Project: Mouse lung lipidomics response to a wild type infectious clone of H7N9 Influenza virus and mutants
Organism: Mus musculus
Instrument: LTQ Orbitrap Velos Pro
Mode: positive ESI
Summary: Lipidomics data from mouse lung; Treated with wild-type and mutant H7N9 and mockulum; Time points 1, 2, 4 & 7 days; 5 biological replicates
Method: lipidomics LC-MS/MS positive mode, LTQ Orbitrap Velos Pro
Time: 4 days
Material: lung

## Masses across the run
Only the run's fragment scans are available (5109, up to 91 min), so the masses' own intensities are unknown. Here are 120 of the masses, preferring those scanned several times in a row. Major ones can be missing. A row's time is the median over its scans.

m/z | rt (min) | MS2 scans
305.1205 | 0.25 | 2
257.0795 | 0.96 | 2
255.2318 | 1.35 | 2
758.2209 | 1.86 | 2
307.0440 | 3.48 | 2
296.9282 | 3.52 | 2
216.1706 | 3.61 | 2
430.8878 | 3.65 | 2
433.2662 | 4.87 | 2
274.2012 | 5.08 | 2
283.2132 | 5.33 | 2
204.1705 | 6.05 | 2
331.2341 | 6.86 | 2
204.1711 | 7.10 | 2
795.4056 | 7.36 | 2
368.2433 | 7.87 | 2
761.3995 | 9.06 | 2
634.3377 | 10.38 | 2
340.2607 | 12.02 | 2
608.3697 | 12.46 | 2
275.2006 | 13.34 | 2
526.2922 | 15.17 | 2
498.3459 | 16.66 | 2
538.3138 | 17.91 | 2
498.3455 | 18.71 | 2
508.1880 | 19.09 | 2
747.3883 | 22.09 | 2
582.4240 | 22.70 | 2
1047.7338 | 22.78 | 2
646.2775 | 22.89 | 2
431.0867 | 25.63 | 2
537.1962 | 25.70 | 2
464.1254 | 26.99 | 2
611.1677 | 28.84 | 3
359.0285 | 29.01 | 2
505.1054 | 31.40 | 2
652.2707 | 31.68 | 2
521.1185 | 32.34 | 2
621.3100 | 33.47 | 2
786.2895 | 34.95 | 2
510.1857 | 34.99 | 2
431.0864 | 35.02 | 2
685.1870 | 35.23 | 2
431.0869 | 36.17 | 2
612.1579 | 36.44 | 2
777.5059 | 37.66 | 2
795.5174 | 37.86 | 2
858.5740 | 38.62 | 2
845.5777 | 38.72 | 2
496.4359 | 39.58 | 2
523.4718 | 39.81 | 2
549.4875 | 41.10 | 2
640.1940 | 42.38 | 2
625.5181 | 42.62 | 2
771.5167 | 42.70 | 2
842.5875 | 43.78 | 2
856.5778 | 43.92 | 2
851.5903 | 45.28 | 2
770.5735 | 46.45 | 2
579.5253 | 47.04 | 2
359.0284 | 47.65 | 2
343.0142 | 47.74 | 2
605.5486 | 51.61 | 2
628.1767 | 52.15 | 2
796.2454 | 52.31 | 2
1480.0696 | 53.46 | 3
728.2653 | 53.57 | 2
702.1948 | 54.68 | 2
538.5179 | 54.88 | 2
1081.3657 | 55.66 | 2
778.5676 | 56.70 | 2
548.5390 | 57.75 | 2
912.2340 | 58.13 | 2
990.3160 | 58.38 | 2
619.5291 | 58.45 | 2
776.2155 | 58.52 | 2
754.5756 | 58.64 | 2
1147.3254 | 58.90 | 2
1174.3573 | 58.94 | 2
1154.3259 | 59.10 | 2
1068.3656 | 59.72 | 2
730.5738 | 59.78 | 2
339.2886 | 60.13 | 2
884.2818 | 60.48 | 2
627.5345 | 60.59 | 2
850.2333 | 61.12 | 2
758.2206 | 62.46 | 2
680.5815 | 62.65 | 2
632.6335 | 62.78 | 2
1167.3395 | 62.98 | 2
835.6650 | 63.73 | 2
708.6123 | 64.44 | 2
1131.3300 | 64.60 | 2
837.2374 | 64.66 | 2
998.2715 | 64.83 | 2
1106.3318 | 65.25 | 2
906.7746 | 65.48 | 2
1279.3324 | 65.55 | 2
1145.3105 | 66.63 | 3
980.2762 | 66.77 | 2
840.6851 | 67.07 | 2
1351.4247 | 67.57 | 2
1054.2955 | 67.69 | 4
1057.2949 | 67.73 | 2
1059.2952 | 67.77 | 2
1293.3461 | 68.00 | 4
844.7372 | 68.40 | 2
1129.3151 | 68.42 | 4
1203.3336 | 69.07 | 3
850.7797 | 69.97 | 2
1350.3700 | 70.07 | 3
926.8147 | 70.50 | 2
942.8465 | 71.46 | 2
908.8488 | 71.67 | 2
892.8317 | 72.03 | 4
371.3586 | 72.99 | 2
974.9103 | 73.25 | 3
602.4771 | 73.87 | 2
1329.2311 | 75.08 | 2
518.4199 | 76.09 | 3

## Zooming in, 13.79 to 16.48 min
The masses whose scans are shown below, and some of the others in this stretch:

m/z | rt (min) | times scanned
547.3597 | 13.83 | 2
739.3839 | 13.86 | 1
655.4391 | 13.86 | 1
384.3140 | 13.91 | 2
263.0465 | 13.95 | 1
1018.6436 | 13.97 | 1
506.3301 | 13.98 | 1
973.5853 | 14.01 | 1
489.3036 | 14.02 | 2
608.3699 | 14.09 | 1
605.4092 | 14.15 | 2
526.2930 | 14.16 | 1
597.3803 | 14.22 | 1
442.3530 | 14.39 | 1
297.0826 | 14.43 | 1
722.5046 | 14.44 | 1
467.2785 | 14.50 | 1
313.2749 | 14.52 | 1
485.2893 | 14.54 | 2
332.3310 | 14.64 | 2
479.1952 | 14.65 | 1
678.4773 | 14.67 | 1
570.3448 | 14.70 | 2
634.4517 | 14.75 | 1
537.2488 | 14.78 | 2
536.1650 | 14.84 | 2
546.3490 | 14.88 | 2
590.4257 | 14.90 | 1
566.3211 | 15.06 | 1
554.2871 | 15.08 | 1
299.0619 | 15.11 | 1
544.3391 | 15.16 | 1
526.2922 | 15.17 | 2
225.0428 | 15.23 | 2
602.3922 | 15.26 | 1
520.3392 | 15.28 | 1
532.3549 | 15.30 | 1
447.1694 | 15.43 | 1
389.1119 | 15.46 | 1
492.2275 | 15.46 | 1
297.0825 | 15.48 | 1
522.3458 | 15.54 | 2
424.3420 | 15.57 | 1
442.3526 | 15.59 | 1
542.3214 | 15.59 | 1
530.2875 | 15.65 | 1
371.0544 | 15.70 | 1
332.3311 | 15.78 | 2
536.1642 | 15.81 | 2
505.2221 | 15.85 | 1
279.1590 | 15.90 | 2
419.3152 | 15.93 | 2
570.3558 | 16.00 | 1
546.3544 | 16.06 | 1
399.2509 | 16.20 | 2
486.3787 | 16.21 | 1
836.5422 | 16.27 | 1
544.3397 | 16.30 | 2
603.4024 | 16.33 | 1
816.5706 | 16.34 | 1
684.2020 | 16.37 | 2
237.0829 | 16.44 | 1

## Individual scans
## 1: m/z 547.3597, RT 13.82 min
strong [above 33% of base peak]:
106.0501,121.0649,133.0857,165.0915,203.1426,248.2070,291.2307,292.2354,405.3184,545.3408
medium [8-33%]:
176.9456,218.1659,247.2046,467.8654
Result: Fragments with one fitting formula: 165.0915 C10H13O2+, 121.0649 C8H9O+, 106.0501 C3H8NO3+.

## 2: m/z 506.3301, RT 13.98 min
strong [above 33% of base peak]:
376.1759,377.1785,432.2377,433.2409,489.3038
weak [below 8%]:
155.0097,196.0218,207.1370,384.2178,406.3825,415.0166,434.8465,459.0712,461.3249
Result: Mass differences fit NH3 to 489.3038.

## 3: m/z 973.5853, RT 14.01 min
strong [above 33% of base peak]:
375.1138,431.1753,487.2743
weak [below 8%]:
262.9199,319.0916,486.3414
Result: Ion formula probably C58H87O8P2+. This ion alone may not settle the call.
Fragment ions: 487.2743 C25H45O5P2+; 431.1753 C20H33O6P2+

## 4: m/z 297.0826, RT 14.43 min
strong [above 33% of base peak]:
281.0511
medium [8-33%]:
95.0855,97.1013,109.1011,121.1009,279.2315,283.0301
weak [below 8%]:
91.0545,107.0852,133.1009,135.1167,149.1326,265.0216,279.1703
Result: Reads as siloxane background ion.

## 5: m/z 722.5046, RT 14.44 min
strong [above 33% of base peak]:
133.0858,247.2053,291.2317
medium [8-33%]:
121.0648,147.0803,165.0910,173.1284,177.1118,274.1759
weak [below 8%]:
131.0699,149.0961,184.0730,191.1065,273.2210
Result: Tentatively CCCCCCCCCc1ccc(OCCOCCOCCOCCOCCOCCOCCOCCOCCOCCOCCO)cc1 or a related isomer (C37H68O12, [M+NH4]+). Class: Phenol ethers.
Chance of each structure for C37H68O12 [M+NH4]+: CCCCCCCCCc1ccc(OCCOCCOCCOCCOCCOCCOCCOCCOCCOCCOCCO)cc1 0.22; CCCCCCC(C)(C)c1ccc(OCCOCCOCCOCCOCCOCCOCCOCCOCCOCCOCCO)cc1 0.05; CCC(C)CCC(CC)c1ccc(OCCOCCOCCOCCOCCOCCOCCOCCOCCOCCOCCO)cc1 0.05; CCCCCC(C)(CC)c1ccc(OCCOCCOCCOCCOCCOCCOCCOCCOCCOCCOCCO)cc1 0.04; other 0.64
Fragment ions: 291.2317 C19H31O2+; 273.2210 C19H29O+; 247.2053 C17H27O+; 191.1065 C12H15O2+; 177.1118 C8H17O4+; 165.0910 C10H13O2+; 149.0961 C10H13O+; 147.0803 C10H11O+; 133.0858 C6H13O3+; 131.0699 C6H11O3+; 121.0648 C8H9O+

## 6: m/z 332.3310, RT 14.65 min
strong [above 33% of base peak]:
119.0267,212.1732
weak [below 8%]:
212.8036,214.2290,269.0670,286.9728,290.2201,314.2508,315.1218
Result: Ion formula C23H42N+; adduct and structure open. A better scan would help confirm this. Much of the strong signal is not assigned to this ion.

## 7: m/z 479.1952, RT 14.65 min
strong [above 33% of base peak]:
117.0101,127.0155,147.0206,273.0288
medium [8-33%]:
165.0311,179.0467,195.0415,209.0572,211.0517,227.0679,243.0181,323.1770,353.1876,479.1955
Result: C21H37O8P2+; most likely C21H36O8P2 as [M+H]+. No structure assigned.
Chance of each structure for C21H36O8P2 [M+H]+: COP(=O)(OC)OCC1(CO)COP(Oc2ccc(C(C)(C)C)cc2C(C)(C)C)OC1 (in silico) 0.13; other 0.87
Fragment ions: 479.1955 C21H37O8P2+ precursor; 353.1876 C19H30O4P+ (loss of C2H7O4P); 323.1770 C18H28O3P+ (loss of C3H9O5P); 273.0288 C7H15O7P2+; 243.0181 C6H13O6P2+; 211.0517 C10H12O3P+; 209.0572 C7H14O5P+; 195.0415 C6H12O5P+; 179.0467 C6H12O4P+; 165.0311 C5H10O4P+; 147.0206 C5H8O3P+; 127.0155 C2H8O4P+

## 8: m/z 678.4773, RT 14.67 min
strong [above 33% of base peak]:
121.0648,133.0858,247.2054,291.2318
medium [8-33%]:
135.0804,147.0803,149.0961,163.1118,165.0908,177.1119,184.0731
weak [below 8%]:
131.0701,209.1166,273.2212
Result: Tentatively CCCCCCCCCc1ccc(OCCOCCOCCOCCOCCOCCOCCOCCOCCOCCO)cc1 or a related isomer (C35H64O11, [M+NH4]+). Class: Phenol ethers.
Chance of each structure for C35H64O11 [M+NH4]+: CCCCCCCCCc1ccc(OCCOCCOCCOCCOCCOCCOCCOCCOCCOCCO)cc1 0.17; CC(C)CC(C)CC(C)c1ccc(OCCOCCOCCOCCOCCOCCOCCOCCOCCOCCO)cc1 0.06; CCC(C)CCC(CC)c1ccc(OCCOCCOCCOCCOCCOCCOCCOCCOCCOCCO)cc1 0.06; CCCCCCC(C)(C)c1ccc(OCCOCCOCCOCCOCCOCCOCCOCCOCCOCCO)cc1 0.04; CC(C)CCCCCCc1ccc(OCCOCCOCCOCCOCCOCCOCCOCCOCCOCCO)cc1 0.03; other 0.64
Fragment ions: 291.2318 C19H31O2+; 273.2212 C19H29O+; 247.2054 C17H27O+; 209.1166 C12H17O3+; 177.1119 C8H17O4+; 165.0908 C10H13O2+; 163.1118 C11H15O+; 149.0961 C10H13O+; 147.0803 C10H11O+; 135.0804 C9H11O+; 133.0858 C6H13O3+; 131.0701 C6H11O3+; 121.0648 C8H9O+

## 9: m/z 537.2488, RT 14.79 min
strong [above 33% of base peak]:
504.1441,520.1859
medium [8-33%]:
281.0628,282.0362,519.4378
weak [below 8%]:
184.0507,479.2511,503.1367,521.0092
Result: Reads as siloxane background ion. A better scan would help confirm this.

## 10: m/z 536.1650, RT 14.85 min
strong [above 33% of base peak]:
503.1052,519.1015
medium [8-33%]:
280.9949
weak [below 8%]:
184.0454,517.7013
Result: Reads as siloxane background ion. A better scan would help confirm this.

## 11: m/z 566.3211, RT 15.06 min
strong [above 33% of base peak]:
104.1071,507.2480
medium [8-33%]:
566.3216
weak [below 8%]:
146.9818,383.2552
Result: Probably LPC 20:4, C28H50NO7P, as [M+Na]+.
Fragment ions: 566.3216 C28H50NNaO7P+ precursor; 507.2480 C25H41NaO7P+ (loss of C3H9N); 146.9818 C2H5NaO4P+; 104.1071 C5H14NO+

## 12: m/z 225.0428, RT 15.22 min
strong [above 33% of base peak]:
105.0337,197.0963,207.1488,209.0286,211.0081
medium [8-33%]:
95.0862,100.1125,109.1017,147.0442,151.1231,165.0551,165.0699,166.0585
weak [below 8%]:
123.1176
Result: No annotation.

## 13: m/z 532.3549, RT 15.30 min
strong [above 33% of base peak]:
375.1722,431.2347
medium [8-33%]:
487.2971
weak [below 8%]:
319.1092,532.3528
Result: Formula candidates: C31H51NO4P+, score 0.33. Mass differences fit C2H7N to 487.2971.

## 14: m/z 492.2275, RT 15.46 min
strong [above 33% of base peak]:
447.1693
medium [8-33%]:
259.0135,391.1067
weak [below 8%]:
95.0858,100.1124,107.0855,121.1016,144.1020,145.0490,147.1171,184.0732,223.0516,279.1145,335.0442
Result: Mass differences fit C2H7N to 447.1693. Fragments with one fitting formula: 147.1171 C11H15+, 144.1020 C7H14NO2+, 121.1016 C9H13+, 100.1124 C6H14N+, 95.0858 C7H11+.

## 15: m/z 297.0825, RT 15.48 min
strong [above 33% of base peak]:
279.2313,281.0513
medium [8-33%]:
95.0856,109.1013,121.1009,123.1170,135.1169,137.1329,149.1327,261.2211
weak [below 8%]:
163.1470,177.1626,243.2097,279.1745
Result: Fragments with one fitting formula: 95.0856 C7H11+.

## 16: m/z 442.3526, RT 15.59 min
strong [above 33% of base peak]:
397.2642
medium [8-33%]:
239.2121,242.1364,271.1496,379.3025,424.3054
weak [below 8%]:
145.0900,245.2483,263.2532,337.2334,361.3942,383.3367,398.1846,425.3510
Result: Ion formula C25H48NO5+; adduct and structure open. A better scan would help confirm this. Much of the strong signal is not assigned to this ion.

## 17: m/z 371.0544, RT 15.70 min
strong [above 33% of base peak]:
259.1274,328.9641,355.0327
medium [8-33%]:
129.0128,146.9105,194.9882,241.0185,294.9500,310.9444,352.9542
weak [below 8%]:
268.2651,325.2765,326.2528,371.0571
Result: Reads as metal adduct ion. A better scan would help confirm this.

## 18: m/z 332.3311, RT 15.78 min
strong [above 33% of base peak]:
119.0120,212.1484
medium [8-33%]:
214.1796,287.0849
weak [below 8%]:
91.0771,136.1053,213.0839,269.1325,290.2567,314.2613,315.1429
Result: Ion formula C23H42N+; adduct and structure open. A better scan would help confirm this. Much of the strong signal is not assigned to this ion.

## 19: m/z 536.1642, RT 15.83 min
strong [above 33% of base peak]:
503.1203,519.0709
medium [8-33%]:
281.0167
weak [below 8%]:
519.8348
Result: Reads as siloxane background ion. A better scan would help confirm this.

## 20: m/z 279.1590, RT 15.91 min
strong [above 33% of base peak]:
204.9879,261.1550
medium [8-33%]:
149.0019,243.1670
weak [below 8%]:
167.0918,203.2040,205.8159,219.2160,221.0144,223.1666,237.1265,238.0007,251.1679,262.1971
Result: Ion formula C16H23O4+; adduct and structure open. A better scan would help confirm this. Much of the strong signal is not assigned to this ion.

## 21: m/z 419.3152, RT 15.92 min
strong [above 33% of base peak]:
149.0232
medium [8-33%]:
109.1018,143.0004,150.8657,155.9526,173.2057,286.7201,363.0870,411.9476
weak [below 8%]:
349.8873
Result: Ion formula C26H43O4+; adduct and structure open. Class: Benzene and substituted derivatives.
Chance of each structure for C26H42O4 [M+H]+: Octyl decyl phthalate, CCCCCCCCCCOC(=O)c1ccccc1C(=O)OCCCCCCCC 0.08; Diisononyl phthalate, CC(C)CCCCCCOC(=O)c1ccccc1C(=O)OCCCCCCC(C)C 0.05; Dinonyl phthalate, CCCCCCCCCOC(=O)c1ccccc1C(=O)OCCCCCCCCC 0.03; other 0.84
Fragment ions: 149.0232 C8H5O3+; 109.1018 C8H13+

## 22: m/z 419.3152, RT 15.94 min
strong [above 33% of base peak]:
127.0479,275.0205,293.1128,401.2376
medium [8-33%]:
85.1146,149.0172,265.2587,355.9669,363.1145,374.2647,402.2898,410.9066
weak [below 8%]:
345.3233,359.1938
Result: Ion formula C26H43O4+; adduct and structure open. A better scan would help confirm this. Much of the strong signal is not assigned to this ion.

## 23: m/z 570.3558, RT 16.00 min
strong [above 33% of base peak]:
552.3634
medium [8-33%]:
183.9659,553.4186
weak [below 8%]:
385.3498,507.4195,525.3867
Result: Ion formula C30H53NO7P+; adduct and structure open. A better scan would help confirm this. Much of the strong signal is not assigned to this ion.

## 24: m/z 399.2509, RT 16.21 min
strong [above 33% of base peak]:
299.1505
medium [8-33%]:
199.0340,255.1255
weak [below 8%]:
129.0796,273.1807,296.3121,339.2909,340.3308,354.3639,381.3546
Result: Ion formula probably C18H40O7P+. A better scan would help confirm this. Much of the strong signal is not assigned to this ion.

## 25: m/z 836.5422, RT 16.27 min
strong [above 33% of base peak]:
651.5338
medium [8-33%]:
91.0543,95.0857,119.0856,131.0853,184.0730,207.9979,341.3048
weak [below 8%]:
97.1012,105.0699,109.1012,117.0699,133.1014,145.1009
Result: Level 3: PS 40:6 | C46H78NO10P | [M+H]+. Only the total of carbons and double bonds is known.
Fragment ions: 341.3048 C21H41O3+; 145.1009 C11H13+; 133.1014 C10H13+; 131.0853 C10H11+; 119.0856 C9H11+; 117.0699 C9H9+; 109.1012 C8H13+; 105.0699 C8H9+; 97.1012 C7H13+; 95.0857 C7H11+; 91.0543 C7H7+

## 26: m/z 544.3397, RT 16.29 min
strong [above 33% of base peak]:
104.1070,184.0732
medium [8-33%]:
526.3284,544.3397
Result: Lipid: LPC 20:4 (C28H50NO7P, [M+H]+). Double-bond position and branching are not determined.
Fragment ions: 544.3397 C28H51NO7P+ precursor; 526.3284 C28H49NO6P+ (loss of H2O); 184.0732 C5H15NO4P+; 104.1070 C5H14NO+

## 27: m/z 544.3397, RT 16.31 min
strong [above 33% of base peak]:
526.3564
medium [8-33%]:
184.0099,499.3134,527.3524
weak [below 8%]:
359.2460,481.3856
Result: Ion formula C28H51NO7P+; adduct and structure open. A better scan would help confirm this. Much of the strong signal is not assigned to this ion.

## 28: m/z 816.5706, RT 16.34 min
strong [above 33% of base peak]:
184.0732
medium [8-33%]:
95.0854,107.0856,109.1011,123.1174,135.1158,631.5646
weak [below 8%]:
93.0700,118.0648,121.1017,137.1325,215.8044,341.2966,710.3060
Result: Fragments with one fitting formula: 137.1325 C10H17+, 123.1174 C9H15+, 121.1017 C9H13+, 118.0648 C8H8N+, 109.1011 C8H13+, 107.0856 C8H11+, 95.0854 C7H11+, 93.0700 C7H9+.

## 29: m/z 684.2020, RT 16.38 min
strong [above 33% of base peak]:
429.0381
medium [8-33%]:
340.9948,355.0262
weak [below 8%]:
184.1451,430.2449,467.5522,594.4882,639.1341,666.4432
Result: Reads as siloxane background ion. A better scan would help confirm this.

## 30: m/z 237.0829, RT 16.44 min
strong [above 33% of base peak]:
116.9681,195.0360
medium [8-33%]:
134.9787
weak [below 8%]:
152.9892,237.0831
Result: Reads as inorganic or metal-containing ion.

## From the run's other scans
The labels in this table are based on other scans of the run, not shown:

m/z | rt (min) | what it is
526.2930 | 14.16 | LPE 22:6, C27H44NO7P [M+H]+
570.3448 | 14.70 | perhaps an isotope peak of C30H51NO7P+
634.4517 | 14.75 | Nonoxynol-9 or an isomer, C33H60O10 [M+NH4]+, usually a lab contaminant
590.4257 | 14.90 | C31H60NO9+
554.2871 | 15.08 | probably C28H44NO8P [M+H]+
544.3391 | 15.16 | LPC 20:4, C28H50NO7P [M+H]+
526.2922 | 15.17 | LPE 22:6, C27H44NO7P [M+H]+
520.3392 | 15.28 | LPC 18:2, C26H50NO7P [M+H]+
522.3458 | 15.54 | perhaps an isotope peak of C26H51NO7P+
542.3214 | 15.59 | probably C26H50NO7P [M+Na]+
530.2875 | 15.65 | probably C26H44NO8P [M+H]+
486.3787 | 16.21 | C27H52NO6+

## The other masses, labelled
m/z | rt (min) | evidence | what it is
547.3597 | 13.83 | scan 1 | unlabelled
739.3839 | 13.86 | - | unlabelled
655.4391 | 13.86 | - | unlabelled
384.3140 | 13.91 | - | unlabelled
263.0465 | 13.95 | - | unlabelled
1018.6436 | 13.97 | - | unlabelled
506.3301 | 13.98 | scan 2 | unlabelled
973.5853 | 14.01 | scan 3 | tentatively C58H87O8P2+
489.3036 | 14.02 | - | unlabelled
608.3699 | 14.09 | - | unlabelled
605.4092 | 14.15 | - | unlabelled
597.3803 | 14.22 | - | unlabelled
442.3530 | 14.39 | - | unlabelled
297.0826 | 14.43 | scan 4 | probably a siloxane background ion
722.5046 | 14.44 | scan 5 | tentatively CCCCCCCCCc1ccc(OCCOCCOCCOCCOCCOCCOCCOCCOCCOCCOCCO)cc1 or an isomer, C37H68O12 [M+NH4]+, usually a lab contaminant
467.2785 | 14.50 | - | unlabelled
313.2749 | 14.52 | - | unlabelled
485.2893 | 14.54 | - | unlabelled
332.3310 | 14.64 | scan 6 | probably C23H42N+ (the spectrum may be mixed)
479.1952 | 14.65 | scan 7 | probably C21H36O8P2 [M+H]+
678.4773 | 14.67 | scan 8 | tentatively CCCCCCCCCc1ccc(OCCOCCOCCOCCOCCOCCOCCOCCOCCOCCO)cc1 or an isomer, C35H64O11 [M+NH4]+, usually a lab contaminant
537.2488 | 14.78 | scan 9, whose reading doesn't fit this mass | unlabelled
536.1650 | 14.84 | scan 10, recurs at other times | probably a siloxane background ion (perhaps background, or a peak's tail)
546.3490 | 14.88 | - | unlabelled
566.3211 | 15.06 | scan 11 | likely LPC 20:4, C28H50NO7P [M+Na]+
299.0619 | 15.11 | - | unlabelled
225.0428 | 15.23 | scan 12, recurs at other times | unlabelled (perhaps background, or a peak's tail)
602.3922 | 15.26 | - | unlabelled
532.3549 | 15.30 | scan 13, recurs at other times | unlabelled (perhaps background, or a peak's tail)
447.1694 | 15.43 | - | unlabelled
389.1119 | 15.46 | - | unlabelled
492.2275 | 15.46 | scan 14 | unlabelled
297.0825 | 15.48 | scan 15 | unlabelled
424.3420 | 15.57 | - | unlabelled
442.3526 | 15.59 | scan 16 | probably C25H48NO5+ (the spectrum may be mixed)
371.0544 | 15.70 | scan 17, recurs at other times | probably a metal adduct ion (perhaps background, or a peak's tail)
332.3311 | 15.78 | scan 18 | probably C23H42N+ (the spectrum may be mixed)
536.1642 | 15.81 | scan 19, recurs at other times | probably a siloxane background ion (perhaps background, or a peak's tail)
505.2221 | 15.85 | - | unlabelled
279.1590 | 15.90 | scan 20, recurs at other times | probably C16H23O4+ (the spectrum may be mixed) (perhaps background, or a peak's tail)
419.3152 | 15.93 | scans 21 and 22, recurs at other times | C26H43O4+ (perhaps background, or a peak's tail)
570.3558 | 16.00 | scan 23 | probably C30H53NO7P+ (the spectrum may be mixed)
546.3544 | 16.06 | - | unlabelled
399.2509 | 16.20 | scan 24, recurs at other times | tentatively C18H40O7P+ (the spectrum may be mixed) (perhaps background, or a peak's tail)
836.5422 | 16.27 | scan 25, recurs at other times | PS 40:6, C46H78NO10P [M+H]+ (perhaps background, or a peak's tail)
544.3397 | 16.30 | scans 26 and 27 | LPC 20:4, C28H50NO7P [M+H]+
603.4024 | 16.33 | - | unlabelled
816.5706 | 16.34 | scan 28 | unlabelled
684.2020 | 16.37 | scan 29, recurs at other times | probably a siloxane background ion (perhaps background, or a peak's tail)
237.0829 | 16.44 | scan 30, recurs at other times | probably an inorganic or metal-containing ion (perhaps background, or a peak's tail)